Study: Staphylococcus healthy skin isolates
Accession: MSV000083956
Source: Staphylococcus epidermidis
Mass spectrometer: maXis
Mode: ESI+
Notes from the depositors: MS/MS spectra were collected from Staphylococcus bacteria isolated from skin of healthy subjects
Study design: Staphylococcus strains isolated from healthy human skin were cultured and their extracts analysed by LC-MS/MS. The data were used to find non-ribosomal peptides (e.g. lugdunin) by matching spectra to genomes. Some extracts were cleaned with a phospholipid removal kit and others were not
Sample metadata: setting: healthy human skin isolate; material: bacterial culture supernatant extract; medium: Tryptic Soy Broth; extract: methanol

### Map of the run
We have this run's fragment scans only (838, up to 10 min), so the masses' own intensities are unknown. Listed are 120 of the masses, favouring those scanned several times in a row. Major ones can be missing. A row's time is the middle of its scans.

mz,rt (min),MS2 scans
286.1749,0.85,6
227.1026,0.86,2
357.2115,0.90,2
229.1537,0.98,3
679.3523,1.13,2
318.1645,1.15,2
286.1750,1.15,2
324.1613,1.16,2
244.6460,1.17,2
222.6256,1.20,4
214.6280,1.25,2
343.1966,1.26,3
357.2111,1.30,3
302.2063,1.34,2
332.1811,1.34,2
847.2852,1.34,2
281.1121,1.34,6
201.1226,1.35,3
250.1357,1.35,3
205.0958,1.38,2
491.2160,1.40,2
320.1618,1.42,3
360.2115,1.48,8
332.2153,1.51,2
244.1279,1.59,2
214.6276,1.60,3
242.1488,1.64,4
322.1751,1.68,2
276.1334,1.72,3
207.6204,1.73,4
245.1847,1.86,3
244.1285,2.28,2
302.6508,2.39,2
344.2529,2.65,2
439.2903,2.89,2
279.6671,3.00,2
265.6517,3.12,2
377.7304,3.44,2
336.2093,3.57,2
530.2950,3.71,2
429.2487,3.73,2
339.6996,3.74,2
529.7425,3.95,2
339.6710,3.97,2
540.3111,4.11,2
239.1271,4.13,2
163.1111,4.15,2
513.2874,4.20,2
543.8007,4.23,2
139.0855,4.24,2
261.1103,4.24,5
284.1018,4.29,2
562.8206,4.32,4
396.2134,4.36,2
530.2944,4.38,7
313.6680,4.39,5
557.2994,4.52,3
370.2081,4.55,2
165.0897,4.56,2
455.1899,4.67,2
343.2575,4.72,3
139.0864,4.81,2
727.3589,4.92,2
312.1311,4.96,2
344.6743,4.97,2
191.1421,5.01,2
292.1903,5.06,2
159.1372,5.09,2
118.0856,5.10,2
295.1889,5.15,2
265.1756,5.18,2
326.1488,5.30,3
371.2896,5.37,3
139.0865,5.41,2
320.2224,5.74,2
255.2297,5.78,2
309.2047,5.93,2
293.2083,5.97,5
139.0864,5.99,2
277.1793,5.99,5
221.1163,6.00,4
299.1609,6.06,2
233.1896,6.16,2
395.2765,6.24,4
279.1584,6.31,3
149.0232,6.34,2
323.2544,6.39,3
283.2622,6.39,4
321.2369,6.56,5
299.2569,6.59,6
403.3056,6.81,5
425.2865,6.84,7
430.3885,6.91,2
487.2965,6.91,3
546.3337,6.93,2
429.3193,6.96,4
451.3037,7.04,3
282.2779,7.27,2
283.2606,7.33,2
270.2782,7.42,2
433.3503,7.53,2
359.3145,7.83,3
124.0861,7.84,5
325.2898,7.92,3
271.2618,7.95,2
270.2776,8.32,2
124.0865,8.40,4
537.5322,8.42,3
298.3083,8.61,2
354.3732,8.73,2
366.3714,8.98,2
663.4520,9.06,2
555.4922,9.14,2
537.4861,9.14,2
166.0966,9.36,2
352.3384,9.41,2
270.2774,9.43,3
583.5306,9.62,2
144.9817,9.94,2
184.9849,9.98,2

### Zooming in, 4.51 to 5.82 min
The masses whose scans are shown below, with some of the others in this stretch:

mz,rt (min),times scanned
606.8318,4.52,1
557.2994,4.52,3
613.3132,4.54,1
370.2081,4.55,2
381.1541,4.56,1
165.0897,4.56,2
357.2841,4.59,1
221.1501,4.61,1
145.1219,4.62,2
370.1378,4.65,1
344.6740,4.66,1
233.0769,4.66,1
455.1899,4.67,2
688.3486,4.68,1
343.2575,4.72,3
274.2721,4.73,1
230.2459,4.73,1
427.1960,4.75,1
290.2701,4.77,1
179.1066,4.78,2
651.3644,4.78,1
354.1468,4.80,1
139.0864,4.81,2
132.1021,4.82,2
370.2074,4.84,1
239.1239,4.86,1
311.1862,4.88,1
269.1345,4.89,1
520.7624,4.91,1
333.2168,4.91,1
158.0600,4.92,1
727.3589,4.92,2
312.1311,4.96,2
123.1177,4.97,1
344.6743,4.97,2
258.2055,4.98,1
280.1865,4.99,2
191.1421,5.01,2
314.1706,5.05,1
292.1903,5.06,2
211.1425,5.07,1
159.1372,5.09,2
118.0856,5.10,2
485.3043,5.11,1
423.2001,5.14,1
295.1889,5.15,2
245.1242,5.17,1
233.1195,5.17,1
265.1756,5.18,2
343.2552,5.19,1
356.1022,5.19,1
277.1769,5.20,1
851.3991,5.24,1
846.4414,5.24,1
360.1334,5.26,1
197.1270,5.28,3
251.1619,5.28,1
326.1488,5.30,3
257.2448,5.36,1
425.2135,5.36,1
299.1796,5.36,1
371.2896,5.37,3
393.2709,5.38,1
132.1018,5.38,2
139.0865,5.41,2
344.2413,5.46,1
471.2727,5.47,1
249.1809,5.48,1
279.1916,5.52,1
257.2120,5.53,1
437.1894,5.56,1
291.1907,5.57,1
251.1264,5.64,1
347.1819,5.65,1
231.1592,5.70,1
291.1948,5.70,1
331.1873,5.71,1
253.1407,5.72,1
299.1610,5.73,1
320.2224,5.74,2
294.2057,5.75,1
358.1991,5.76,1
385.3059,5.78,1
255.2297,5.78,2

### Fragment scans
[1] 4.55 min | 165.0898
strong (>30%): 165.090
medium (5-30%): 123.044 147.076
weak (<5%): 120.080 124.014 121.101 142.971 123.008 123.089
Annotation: Losses from the precursor: C3H6 to 123.044, CO2 to 121.101. No formula scored well. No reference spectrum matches.

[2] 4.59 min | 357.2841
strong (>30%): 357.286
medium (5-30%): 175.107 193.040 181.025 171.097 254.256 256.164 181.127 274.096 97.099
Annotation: Tentative composition C18H37N4O3+. A better scan would help confirm this.

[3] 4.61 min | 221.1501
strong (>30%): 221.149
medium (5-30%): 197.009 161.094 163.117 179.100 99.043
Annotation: Tentative composition C12H22NaO2+.

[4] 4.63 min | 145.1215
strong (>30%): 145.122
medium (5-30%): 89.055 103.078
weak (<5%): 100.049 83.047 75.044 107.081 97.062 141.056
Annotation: The ion is C8H17O2+. A better scan would help confirm this.

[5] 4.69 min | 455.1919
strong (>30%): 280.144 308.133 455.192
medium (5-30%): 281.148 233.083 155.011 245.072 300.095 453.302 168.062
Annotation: Candidate ion formulas, none certain: C23H27N4O6+ 0.11. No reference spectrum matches.

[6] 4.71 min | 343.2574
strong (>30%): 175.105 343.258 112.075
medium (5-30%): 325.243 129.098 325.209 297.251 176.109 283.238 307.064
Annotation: Tentative composition C18H35N2O4+. A better scan would help confirm this.

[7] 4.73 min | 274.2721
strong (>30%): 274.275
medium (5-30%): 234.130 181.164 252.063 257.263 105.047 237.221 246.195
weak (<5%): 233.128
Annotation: Tentative composition C16H36NO2+. A better scan would help confirm this.

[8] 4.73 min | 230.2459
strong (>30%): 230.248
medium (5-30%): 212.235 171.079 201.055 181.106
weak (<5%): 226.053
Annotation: Tentative composition C14H32NO+.

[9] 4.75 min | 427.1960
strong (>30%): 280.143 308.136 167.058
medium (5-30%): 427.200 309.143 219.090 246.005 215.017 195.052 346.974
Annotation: Tentative composition C22H27N4O5+. (p = 0.59).
Structure candidates for C22H26N4O5 [M+H]+, most likely first:
  CC(C)CC(NC(=O)c1cc2c(cn1)[nH]c1ccccc12)C(=O)NC(C(=O)O)C(C)O, p=7%
  CCC(C)C(NC(=O)c1cc2c(cn1)[nH]c1ccccc12)C(=O)NC(C(=O)O)C(C)O, p=7%
  none of these, p=86%
Fragment ions:
  427.200 = C22H27N4O5+ (precursor)
  309.143 = C15H21N2O5+
  280.143 = C17H18N3O+
  219.090 = C15H11N2+
  167.058 = C11H7N2+

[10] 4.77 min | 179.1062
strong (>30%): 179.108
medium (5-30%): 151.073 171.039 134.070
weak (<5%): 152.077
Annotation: Tentative composition C11H15O2+.

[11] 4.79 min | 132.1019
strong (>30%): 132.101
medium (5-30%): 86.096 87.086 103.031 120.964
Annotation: Likely formula C6H13NO2 ([M+H]+, ion C6H14NO2+).

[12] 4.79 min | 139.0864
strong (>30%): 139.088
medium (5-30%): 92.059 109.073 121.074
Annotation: Likely formula C7H10N2O ([M+H]+, ion C7H11N2O+).

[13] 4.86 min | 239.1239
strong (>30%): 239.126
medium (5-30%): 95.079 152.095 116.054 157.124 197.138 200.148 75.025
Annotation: The ion is C11H20NaO4+. Another ion of the same compound would help confirm this.

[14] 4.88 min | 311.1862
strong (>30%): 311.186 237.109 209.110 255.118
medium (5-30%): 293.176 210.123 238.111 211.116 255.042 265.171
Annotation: Tentative composition C17H27O5+. A better scan would help confirm this.

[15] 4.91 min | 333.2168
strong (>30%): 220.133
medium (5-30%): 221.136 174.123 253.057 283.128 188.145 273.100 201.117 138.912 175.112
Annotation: Likely formula C19H28N2O3 ([M+H]+, ion C19H29N2O3+). A better scan would help confirm this. (p = 0.73).
Fragment ions:
  220.133 = C13H18NO2+
  188.145 = C13H18N+
  175.112 = C12H15O+

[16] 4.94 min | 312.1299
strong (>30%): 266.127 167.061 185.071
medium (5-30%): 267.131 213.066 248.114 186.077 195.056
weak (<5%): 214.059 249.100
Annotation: [M+H]+ of C17H17N3O3; best candidate, uncertain: CC(C)C(NC(=O)c1cc2c(cn1)[nH]c1ccccc12)C(=O)O. (p = 0.56).
Structure candidates for C17H17N3O3 [M+H]+, most likely first:
  CC(C)C(NC(=O)c1cc2c(cn1)[nH]c1ccccc12)C(=O)O, p=56%
  CC(C)C(NC(=O)c1nccc2c1[nH]c1ccccc12)C(=O)O (in silico), p=5%
  none of these, p=39%
Fragment ions:
  266.127 = C16H16N3O+ (loss of CH2O2)
  249.100 = C16H13N2O+ (loss of CH5NO2)
  214.059 = C11H8N3O2+ (loss of C6H10O)
  213.066 = C12H9N2O2+ (loss of C5H9NO)
  195.056 = C12H7N2O+
  185.071 = C11H9N2O+
  167.061 = C11H7N2+

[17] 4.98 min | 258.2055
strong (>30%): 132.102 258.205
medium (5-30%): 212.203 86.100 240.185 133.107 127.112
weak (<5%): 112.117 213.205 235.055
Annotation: Likely formula C14H27NO3 ([M+H]+, ion C14H28NO3+). A better scan would help confirm this. (p = 0.86).
Fragment ions:
  258.205 = C14H28NO3+ (precursor)
  212.203 = C13H26NO+ (loss of CH2O2)
  132.102 = C6H14NO2+
  127.112 = C8H15O+

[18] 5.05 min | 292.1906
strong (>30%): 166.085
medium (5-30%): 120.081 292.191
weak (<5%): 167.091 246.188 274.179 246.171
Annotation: C17H25NO3, [M+H]+: Phe-C8:0 or an isomer (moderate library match). CCCCCCCC(=O)NC(Cc1ccccc1)C(=O)O.
Fragment ions:
  292.191 = C17H26NO3+ (precursor)
  166.085 = C9H12NO2+
  120.081 = C8H10N+

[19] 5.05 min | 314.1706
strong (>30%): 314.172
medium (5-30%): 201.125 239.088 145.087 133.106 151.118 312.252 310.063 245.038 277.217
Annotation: Appears at about the same time as scan 18, and the two masses fit one molecule, C17H25NO3, as [M+H]+ there and [M+Na]+ here. The ion is then C17H25NNaO3+.

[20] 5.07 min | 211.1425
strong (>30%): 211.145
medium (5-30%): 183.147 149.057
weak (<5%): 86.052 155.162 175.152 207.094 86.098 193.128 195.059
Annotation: The ion is C11H19N2O2+. A better scan would help confirm this.

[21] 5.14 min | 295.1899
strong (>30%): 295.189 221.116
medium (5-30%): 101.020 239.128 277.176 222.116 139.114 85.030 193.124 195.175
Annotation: Likely formula C17H26O4 ([M+H]+, ion C17H27O4+). A better scan would help confirm this. (p = 0.71).
Fragment ions:
  295.189 = C17H27O4+ (precursor)
  277.176 = C17H25O3+ (loss of H2O)
  239.128 = C13H19O4+ (loss of C4H8)
  221.116 = C13H17O3+ (loss of C4H10O)
  195.175 = C13H23O+
  193.124 = C12H17O2+
  85.030 = C4H5O2+

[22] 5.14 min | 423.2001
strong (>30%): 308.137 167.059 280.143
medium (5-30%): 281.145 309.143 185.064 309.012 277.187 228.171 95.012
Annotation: Likely formula C23H26N4O4 ([M+H]+, ion C23H27N4O4+). A better scan would help confirm this. (p = 0.88).
Structure candidates for C23H26N4O4 [M+H]+, most likely first:
  CCC(C)C(NC(=O)c1cc2c(cn1)[nH]c1ccccc12)C(=O)N1CCCC1C(=O)O, p=15%
  CC(C)CC(NC(=O)c1cc2c(cn1)[nH]c1ccccc12)C(=O)N1CCCC1C(=O)O, p=12%
  none of these, p=73%
Fragment ions:
  308.137 = C18H18N3O2+
  280.143 = C17H18N3O+
  167.059 = C11H7N2+
  95.012 = C5H3O2+

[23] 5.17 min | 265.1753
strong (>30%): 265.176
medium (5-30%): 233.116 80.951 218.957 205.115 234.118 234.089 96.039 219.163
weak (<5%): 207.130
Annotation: Tentative composition C14H26NaO3+. Another ion of the same compound would help confirm this.

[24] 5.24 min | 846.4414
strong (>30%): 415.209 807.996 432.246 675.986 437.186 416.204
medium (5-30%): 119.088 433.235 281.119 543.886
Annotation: Tentative composition C48H64NO12+. Another ion of the same compound would help confirm this. (p = 0.77).
Fragment ions:
  437.186 = C33H25O+
  433.235 = C28H33O4+
  432.246 = C17H38NO11+
  281.119 = C18H17O3+

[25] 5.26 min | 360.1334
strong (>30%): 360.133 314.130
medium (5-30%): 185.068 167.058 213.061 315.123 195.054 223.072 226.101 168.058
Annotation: Tentative composition C21H18N3O3+. (p = 0.59).
Fragment ions:
  360.133 = C21H18N3O3+ (precursor)
  314.130 = C20H16N3O+ (loss of CH2O2)
  195.054 = C12H7N2O+
  185.068 = C11H9N2O+

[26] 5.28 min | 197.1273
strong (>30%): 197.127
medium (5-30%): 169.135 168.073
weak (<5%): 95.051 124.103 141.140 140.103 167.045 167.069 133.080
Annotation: Tentative composition C10H17N2O2+. A better scan would help confirm this.

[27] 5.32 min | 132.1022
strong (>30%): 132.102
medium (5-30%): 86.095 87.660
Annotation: Likely formula C6H13NO2 ([M+H]+, ion C6H14NO2+). (p = 0.92). Likely class: Carboxylic acids and derivatives. A better scan would help confirm this.
Structure candidates for C6H13NO2 [M+H]+, most likely first:
  Leucine, CC(C)CC(N)C(=O)O, p=45%
  Isoleucine, CCC(C)C(N)C(=O)O, p=7%
  none of these, p=48%
Fragment ions:
  132.102 = C6H14NO2+ (precursor)
  86.095 = C5H12N+ (loss of CH2O2)

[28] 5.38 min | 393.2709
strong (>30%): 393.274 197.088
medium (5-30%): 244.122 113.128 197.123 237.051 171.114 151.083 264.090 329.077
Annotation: The ion is C20H38N2NaO4+. Another ion of the same compound would help confirm this.

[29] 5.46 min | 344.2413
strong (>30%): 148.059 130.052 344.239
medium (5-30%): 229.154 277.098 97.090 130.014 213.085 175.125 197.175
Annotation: Likely formula C18H33NO5 ([M+H]+, ion C18H34NO5+). (p = 0.76).
Fragment ions:
  344.239 = C18H34NO5+ (precursor)
  148.059 = C5H10NO4+
  130.014 = C4H4NO4+

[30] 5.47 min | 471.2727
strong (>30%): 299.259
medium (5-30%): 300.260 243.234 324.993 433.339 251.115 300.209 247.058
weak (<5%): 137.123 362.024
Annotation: Probably LPG 15:0, C21H43O9P, as [M+H]+. (p = 0.83).
Fragment ions:
  299.259 = C18H35O3+
  243.234 = C15H31O2+

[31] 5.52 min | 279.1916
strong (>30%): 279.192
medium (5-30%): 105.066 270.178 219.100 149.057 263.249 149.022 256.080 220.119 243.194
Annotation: Tentative composition C15H28NaO3+. Another ion of the same compound would help confirm this.

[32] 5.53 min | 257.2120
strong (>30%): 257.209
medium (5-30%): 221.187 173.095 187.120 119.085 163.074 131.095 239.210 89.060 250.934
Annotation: Tentative composition C15H29O3+. A better scan would help confirm this.

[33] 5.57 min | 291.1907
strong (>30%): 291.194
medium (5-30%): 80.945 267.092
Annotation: Tentative composition C16H28NaO3+. Another ion of the same compound would help confirm this.

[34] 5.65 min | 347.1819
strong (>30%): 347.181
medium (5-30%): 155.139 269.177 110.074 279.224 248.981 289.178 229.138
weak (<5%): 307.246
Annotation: The ion is C18H28NaO5+. Another ion of the same compound would help confirm this.

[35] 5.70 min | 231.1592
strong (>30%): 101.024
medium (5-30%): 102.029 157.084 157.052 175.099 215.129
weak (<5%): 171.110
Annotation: Likely Dibutyl succinate, CCCCOC(=O)CCC(=O)OCCCC (C12H22O4, [M+H]+). (p = 0.81).
Structure candidates for C12H22O4 [M+H]+, most likely first:
  Dibutyl succinate, CCCCOC(=O)CCC(=O)OCCCC, p=81%
  none of these, p=19%
Fragment ions:
  215.129 = C11H19O4+ (loss of CH4)
  157.084 = C8H13O3+ (loss of C4H10O)
  101.024 = C4H5O3+

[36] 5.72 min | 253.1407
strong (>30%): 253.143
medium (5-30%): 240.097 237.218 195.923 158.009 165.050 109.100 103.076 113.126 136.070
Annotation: Appears at about the same time as scan 35, and together they fit one molecule, C12H22O4, as [M+H]+ there and [M+Na]+ here. From this scan alone: Tentative composition C14H21O4+. A better scan would help confirm this.

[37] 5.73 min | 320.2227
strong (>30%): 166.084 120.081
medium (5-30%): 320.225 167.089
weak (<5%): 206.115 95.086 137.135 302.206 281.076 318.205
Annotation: Likely Phe-C10:0, CCCCCCCCCC(=O)NC(Cc1ccccc1)C(=O)O (C19H29NO3, [M+H]+). (p = 0.76).
Structure candidates for C19H29NO3 [M+H]+, most likely first:
  Phe-C10:0, CCCCCCCCCC(=O)NC(Cc1ccccc1)C(=O)O, p=76%
  none of these, p=24%
Fragment ions:
  320.225 = C19H30NO3+ (precursor)
  206.115 = C12H16NO2+
  166.084 = C9H12NO2+
  120.081 = C8H10N+ phenylalanine immonium
  95.086 = C7H11+

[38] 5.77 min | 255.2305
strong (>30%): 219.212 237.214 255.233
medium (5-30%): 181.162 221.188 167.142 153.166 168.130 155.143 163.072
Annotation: The ion is C16H31O2+. A better scan would help confirm this.

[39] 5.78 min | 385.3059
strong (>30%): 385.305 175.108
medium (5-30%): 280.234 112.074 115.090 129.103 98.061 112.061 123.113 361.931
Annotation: Tentative composition C21H41N2O4+. (p = 0.80).
Structure candidates for C21H40N2O4 [M+H]+, most likely first:
  ethyl (2S)-5-amino-5-oxo-2-(tetradecanoylamino)pentanoate, CCCCCCCCCCCCCC(=O)NC(CCC(N)=O)C(=O)OCC, p=11%
  none of these, p=89%
Fragment ions:
  385.305 = C21H41N2O4+ (precursor)
  175.108 = C7H15N2O3+
  129.103 = C6H13N2O+
  112.074 = C6H10NO+
  98.061 = C5H8NO+

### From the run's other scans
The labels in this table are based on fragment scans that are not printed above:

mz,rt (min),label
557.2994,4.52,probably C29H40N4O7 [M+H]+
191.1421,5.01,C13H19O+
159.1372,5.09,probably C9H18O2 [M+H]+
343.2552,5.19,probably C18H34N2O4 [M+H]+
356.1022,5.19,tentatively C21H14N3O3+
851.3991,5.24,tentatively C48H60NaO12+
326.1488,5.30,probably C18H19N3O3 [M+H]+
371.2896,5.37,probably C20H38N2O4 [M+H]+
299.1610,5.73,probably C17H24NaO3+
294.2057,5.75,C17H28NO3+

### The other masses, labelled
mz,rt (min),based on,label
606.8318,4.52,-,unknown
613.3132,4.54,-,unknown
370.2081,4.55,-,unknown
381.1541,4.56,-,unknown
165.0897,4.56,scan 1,unknown
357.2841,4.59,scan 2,tentatively C18H37N4O3+
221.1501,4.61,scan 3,tentatively C12H22NaO2+
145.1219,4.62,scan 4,probably C8H17O2+
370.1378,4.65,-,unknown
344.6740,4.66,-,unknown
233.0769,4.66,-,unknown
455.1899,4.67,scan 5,unknown
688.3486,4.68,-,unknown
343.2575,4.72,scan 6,tentatively C18H35N2O4+
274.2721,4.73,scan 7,tentatively C16H36NO2+
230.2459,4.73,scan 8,tentatively C14H32NO+
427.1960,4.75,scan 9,tentatively C22H27N4O5+
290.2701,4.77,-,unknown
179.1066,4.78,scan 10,tentatively C11H15O2+
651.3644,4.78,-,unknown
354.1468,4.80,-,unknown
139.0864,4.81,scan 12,probably C7H10N2O [M+H]+
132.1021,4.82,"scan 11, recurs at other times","probably C6H13NO2 [M+H]+ (perhaps background, or a peak's tail)"
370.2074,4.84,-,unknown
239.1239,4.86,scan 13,probably C11H20NaO4+
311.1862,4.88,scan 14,tentatively C17H27O5+
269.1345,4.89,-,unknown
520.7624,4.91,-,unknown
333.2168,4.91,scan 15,probably C19H28N2O3 [M+H]+
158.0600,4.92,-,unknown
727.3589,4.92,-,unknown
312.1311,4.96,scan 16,"tentatively CC(C)C(NC(=O)c1cc2c(cn1)[nH]c1ccccc12)C(=O)O, C17H17N3O3 [M+H]+"
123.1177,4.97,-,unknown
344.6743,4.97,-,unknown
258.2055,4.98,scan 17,probably C14H27NO3 [M+H]+
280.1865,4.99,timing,probably [M+Na]+ of the molecule that gives 258.2055 (C14H27NO3)
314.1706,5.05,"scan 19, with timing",probably [M+Na]+ of the molecule that gives 292.1903 (tentatively Phe-C8:0 or an isomer)
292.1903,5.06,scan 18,"tentatively Phe-C8:0 or an isomer, C17H25NO3 [M+H]+"
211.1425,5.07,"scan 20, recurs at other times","probably C11H19N2O2+ (perhaps background, or a peak's tail)"
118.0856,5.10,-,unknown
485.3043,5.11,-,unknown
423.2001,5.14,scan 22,probably C23H26N4O4 [M+H]+
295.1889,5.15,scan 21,probably C17H26O4 [M+H]+
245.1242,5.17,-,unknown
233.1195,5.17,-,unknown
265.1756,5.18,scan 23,tentatively C14H26NaO3+
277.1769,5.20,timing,probably [M+H-H2O]+ of the molecule that gives 295.1889 (C17H26O4)
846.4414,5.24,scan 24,tentatively C48H64NO12+
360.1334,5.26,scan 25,tentatively C21H18N3O3+
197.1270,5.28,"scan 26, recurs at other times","tentatively C10H17N2O2+ (perhaps background, or a peak's tail)"
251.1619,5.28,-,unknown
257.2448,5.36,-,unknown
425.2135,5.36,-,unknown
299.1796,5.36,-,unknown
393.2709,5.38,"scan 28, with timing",probably [M+Na]+ of the molecule that gives 371.2896 (C20H38N2O4)
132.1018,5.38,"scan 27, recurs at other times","probably C6H13NO2 [M+H]+ (perhaps background, or a peak's tail)"
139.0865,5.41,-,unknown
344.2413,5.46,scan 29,probably C18H33NO5 [M+H]+
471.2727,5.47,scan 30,"likely LPG 15:0, C21H43O9P [M+H]+"
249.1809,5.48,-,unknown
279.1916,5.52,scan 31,tentatively C15H28NaO3+
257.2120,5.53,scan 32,tentatively C15H29O3+
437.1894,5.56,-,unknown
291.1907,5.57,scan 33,tentatively C16H28NaO3+
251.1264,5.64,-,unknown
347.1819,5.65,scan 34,probably C18H28NaO5+
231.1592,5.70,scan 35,"likely Dibutyl succinate, C12H22O4 [M+H]+, usually a lab contaminant"
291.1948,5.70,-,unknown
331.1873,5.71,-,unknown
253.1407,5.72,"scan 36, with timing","tentatively C14H21O4+, though it may just be [M+Na]+ of the molecule that gives 231.1592 (likely Dibutyl succinate), usually a lab contaminant"
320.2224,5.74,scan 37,"likely Phe-C10:0, C19H29NO3 [M+H]+"
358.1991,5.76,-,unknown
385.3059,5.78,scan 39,tentatively C21H41N2O4+
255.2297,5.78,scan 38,probably C16H31O2+

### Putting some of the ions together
- At 4.98 min, 2 masses probably come from one molecule, C14H27NO3: 258.2055 [M+H]+ and 280.1865 [M+Na]+.
- At 5.06 min, 2 masses probably come from one molecule, tentatively Phe-C8:0 or an isomer (C17H25NO3): 292.1903 [M+H]+ and 314.1706 [M+Na]+.
- At 5.15 min, 2 masses probably come from one molecule, C17H26O4: 295.1889 [M+H]+ and 277.1769 [M+H-H2O]+.
- At 5.37 min, 2 masses probably come from one molecule, C20H38N2O4: 371.2896 [M+H]+ and 393.2709 [M+Na]+.